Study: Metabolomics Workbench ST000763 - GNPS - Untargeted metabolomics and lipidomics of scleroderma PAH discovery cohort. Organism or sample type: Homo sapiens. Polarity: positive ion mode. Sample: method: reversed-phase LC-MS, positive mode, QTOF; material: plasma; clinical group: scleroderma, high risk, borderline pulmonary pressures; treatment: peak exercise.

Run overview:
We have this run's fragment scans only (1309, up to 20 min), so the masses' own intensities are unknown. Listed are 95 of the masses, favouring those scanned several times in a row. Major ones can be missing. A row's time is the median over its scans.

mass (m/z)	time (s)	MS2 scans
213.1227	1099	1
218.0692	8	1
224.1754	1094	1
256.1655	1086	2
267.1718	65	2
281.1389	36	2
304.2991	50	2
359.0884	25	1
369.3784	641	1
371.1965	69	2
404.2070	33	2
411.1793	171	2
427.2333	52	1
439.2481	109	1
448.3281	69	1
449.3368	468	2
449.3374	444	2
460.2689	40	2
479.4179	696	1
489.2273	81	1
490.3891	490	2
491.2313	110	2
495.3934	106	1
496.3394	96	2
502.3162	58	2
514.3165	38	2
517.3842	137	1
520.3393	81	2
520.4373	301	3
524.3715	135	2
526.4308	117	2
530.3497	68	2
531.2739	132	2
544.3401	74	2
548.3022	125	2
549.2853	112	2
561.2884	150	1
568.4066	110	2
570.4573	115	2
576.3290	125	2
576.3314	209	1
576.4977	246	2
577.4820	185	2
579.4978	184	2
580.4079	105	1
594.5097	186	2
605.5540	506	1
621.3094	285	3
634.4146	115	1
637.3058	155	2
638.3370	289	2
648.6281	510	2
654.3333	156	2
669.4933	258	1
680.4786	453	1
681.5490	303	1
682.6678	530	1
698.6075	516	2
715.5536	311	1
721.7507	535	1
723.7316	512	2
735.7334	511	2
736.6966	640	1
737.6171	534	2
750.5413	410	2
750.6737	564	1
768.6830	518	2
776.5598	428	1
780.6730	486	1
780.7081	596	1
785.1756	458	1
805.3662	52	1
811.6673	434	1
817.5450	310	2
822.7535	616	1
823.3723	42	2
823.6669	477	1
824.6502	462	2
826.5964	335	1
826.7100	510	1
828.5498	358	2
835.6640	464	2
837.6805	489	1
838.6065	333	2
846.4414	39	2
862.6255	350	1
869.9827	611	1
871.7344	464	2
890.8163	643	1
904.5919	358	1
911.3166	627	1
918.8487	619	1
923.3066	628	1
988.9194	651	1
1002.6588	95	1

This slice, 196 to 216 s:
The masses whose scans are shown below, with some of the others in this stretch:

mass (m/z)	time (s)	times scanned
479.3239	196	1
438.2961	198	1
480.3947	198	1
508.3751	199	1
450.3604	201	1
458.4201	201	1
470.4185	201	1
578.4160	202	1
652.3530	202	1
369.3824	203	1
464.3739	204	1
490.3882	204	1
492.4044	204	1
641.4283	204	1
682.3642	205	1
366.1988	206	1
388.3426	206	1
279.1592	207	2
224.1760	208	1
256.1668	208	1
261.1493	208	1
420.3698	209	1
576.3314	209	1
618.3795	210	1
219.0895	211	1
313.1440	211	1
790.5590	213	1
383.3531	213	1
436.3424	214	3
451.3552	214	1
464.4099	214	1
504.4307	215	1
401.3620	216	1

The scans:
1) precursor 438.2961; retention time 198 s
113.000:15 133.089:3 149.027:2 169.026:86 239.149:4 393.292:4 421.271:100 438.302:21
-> Losses from the precursor: NH3 to 421.271. Tentative formulas, best first: C21H45NO6P+, score 0.36. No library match.

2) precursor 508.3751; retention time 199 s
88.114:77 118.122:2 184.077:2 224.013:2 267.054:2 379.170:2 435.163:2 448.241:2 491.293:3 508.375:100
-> Tentative composition C28H55KNO4+. This ion alone may not settle the call.

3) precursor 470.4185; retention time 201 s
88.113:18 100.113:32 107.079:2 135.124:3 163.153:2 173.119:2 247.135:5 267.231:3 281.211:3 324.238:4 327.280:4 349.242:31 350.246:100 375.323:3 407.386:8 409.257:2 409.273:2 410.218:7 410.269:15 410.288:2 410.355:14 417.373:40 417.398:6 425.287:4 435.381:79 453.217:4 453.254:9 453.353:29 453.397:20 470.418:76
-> Ion formula C28H56NO4+; adduct and structure open. This scan alone may not settle the call. Estimated probability 0.97.
Peak assignments: 407.386 = C27H51O2+ (CH5NO2 lost) | 417.373 = C28H49O2+ (2 H2O + NH3 lost) | 435.381 = C28H51O3+ (H2O + NH3 lost) | 453.397 = C28H53O4+ (NH3 lost) | 470.418 = precursor

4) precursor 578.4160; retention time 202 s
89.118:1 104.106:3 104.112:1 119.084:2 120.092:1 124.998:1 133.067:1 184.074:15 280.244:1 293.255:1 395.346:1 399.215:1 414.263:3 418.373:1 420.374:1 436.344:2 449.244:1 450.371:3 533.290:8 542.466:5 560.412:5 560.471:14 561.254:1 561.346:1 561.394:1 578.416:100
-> Fragments are those of a lysophosphatidylcholine. Mass fits LPC 22:1, C30H60NO7P, as [M+H]+. Double-bond position and branching are not determined.
Peak assignments: 104.106 = C5H14NO+ | 184.074 = C5H15NO4P+ | 414.263 = C18H41NO7P+ (C12H20 lost) | 450.371 = C24H53NO4P+ (C6H8O3 lost) | 560.412 = C30H59NO6P+ (H2O lost) | 561.394 = C30H58O7P+ (NH3 lost) | 578.416 = precursor

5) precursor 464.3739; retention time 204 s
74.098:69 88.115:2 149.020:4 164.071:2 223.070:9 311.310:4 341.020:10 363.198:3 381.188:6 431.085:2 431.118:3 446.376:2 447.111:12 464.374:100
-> Tentative composition C28H50NO4+. This scan alone may not settle the call.

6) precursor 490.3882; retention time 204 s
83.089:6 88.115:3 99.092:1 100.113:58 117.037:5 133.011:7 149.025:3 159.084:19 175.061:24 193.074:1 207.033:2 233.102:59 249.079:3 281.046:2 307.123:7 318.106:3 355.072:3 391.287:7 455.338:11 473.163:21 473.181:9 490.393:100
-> Tentative composition C30H52NO4+.

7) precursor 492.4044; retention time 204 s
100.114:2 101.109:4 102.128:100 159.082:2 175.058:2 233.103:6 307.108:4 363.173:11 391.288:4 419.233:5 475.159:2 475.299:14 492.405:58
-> Tentative composition C28H55NNaO4+. This ion alone may not settle the call. Estimated probability 0.86.
Peak assignments: 102.128 = C6H16N+ | 492.405 = precursor

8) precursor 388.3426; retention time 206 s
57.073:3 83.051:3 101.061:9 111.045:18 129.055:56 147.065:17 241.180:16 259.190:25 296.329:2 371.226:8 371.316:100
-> [M+NH4]+ of C22H42O4, probably Di(2-ethylhexyl) adipate, CCCCC(CC)COC(=O)CCCCC(=O)OCC(CC)CCCC. Estimated probability 0.85. Likely class: Fatty Acyls.
Possible structures for C22H42O4 [M+NH4]+ (probability): Di(2-ethylhexyl) adipate, CCCCC(CC)COC(=O)CCCCC(=O)OCC(CC)CCCC: 0.85 | Dioctyl adipate, CCCCCCCCOC(=O)CCCCC(=O)OCCCCCCCC: 0.07 | none of these: 0.08
Peak assignments: 111.045 = C6H7O2+ | 129.055 = C6H9O3+ | 147.065 = C6H11O4+ | 259.190 = C14H27O4+ (piece *OC(=O)CCCCC(=O)OCC(CC)CCCC) | 371.316 = C22H43O4+ (NH3 lost)

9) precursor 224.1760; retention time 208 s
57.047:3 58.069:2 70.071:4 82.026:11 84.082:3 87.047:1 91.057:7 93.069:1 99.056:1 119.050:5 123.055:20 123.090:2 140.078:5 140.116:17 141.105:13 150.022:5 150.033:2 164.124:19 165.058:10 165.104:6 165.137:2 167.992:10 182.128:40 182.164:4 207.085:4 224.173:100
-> Losses from the precursor: C3H6 to 182.128, C3H9N to 165.104. By mass alone: 84.082 C5H10N+. No confident formula. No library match.

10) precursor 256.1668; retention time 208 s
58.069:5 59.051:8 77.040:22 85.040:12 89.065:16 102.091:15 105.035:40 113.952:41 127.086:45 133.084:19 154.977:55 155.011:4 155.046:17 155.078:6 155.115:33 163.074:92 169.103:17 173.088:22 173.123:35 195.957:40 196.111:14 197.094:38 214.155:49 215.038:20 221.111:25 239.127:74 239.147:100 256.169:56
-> Losses from the precursor: C3H9N to 197.094. By mass alone: 85.040 C3H5N2O+. No confident formula. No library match.

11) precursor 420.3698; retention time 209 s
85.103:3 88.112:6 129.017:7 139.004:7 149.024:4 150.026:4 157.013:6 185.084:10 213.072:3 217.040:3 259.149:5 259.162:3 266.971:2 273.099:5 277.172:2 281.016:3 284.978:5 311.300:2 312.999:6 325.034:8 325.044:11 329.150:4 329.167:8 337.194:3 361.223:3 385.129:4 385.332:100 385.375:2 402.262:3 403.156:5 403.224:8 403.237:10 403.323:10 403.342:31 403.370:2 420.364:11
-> C23H50NO5+; most likely C23H46O5 as [M+NH4]+. No structure assigned. This scan alone may not settle the call. Estimated probability 0.85.
Possible structures for C23H46O5 [M+NH4]+ (probability): [3-hydroxy-2,2-bis(hydroxymethyl)propyl] octadecanoate, CCCCCCCCCCCCCCCCCC(=O)OCC(CO)(CO)CO: 0.06 | CC(C)CCCCCCCCCCCCCCC(=O)OCC(CO)(CO)CO: 0.04 | none of these: 0.90
Peak assignments: 385.332 = C23H45O4+ (H2O + NH3 lost) | 403.342 = C23H47O5+ (NH3 lost) | 420.364 = precursor

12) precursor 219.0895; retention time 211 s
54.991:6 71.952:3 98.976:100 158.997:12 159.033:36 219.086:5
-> Likely metal adduct ion. Estimated probability 0.71.

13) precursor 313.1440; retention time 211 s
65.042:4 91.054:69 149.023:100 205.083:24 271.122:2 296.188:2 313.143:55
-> [M+H]+ of C19H20O4; probably Benzyl butyl phthalate, CCCCOC(=O)c1ccccc1C(=O)OCc1ccccc1 or a near isomer. Estimated probability 0.81.
Possible structures for C19H20O4 [M+H]+ (probability): Benzyl butyl phthalate, CCCCOC(=O)c1ccccc1C(=O)OCc1ccccc1: 0.45 | none of these: 0.55
Peak assignments: 91.054 = C7H7+ | 149.023 = C8H5O3+ (C11H16O lost) | 313.143 = precursor

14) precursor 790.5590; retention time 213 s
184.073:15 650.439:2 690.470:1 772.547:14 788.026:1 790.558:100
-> Tentative composition C42H81NO10P+. Estimated probability 0.90. Likely class: Glycerophospholipids.
Peak assignments: 184.073 = C5H15NO4P+ | 650.439 = C33H65NO9P+ (C9H16O lost) | 690.470 = C36H69NO9P+ (C6H12O lost) | 772.547 = C42H79NO9P+ (H2O lost) | 790.558 = precursor

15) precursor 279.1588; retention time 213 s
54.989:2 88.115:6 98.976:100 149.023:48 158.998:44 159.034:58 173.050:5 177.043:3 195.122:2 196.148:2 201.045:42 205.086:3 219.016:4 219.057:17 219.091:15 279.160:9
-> Tentative composition C16H23O4+. Possibly formed in the source. Some main peaks are unassigned, so the spectrum may be mixed.

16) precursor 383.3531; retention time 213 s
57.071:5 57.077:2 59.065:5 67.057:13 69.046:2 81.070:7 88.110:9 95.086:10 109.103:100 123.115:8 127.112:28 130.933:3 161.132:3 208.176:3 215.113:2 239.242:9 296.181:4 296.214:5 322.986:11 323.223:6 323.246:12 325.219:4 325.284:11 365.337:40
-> Tentative composition C24H47O3+. This scan alone may not settle the call.

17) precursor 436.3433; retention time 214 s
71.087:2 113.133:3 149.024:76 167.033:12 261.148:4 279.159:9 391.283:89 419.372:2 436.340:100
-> C26H46NO4+; most likely C26H42O4 as [M+NH4]+. No structure assigned. Estimated probability 0.94.
Peak assignments: 149.024 = C8H5O3+ | 167.033 = C8H7O4+ | 279.159 = C16H23O4+ (C10H23N lost) | 391.283 = C24H39O4+ (C2H7N lost) | 436.340 = precursor

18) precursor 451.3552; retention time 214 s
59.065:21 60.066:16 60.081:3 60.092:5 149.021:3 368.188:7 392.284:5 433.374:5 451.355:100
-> Tentative composition C29H48NaO2+. This ion alone may not settle the call.

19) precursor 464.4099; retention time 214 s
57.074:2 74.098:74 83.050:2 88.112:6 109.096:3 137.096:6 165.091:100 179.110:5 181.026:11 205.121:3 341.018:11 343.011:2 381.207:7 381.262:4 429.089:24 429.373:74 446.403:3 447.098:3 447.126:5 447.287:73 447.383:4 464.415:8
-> Tentative composition C29H54NO3+. This scan alone may not settle the call.

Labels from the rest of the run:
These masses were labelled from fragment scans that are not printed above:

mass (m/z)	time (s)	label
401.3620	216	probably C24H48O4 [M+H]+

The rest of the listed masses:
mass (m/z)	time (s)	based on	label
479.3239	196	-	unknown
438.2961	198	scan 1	unknown
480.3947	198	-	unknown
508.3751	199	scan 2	tentatively C28H55KNO4+
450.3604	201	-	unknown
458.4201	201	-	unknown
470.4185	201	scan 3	probably C28H56NO4+
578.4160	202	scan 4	LPC 22:1, C30H60NO7P [M+H]+
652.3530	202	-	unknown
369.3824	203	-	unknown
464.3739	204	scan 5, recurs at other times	tentatively C28H50NO4+ (perhaps background, or a peak's tail)
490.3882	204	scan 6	tentatively C30H52NO4+
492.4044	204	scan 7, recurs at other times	tentatively C28H55NNaO4+ (perhaps background, or a peak's tail)
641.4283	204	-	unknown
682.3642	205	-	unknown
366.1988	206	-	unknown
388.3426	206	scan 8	likely Di(2-ethylhexyl) adipate, C22H42O4 [M+NH4]+, usually a lab contaminant
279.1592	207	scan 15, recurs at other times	tentatively C16H23O4+ (the spectrum may be mixed) (perhaps background, or a peak's tail)
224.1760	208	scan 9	unknown
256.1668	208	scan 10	unknown
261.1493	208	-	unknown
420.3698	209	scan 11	probably C23H46O5 [M+NH4]+
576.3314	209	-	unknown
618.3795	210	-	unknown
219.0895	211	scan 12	probably a metal adduct ion
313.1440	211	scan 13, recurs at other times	likely Benzyl butyl phthalate or an isomer, C19H20O4 [M+H]+, usually a lab contaminant (perhaps background, or a peak's tail)
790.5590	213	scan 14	tentatively C42H81NO10P+
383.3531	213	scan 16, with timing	probably [M+H-H2O]+ of the molecule that gives 401.3620 (C24H48O4)
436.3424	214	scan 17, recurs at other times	probably C26H42O4 [M+NH4]+ (perhaps background, or a peak's tail)
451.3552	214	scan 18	tentatively C29H48NaO2+
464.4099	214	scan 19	tentatively C29H54NO3+
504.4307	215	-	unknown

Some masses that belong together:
- At 216 s, 2 masses probably come from one molecule, C24H48O4: 401.3620 [M+H]+ and 383.3531 [M+H-H2O]+.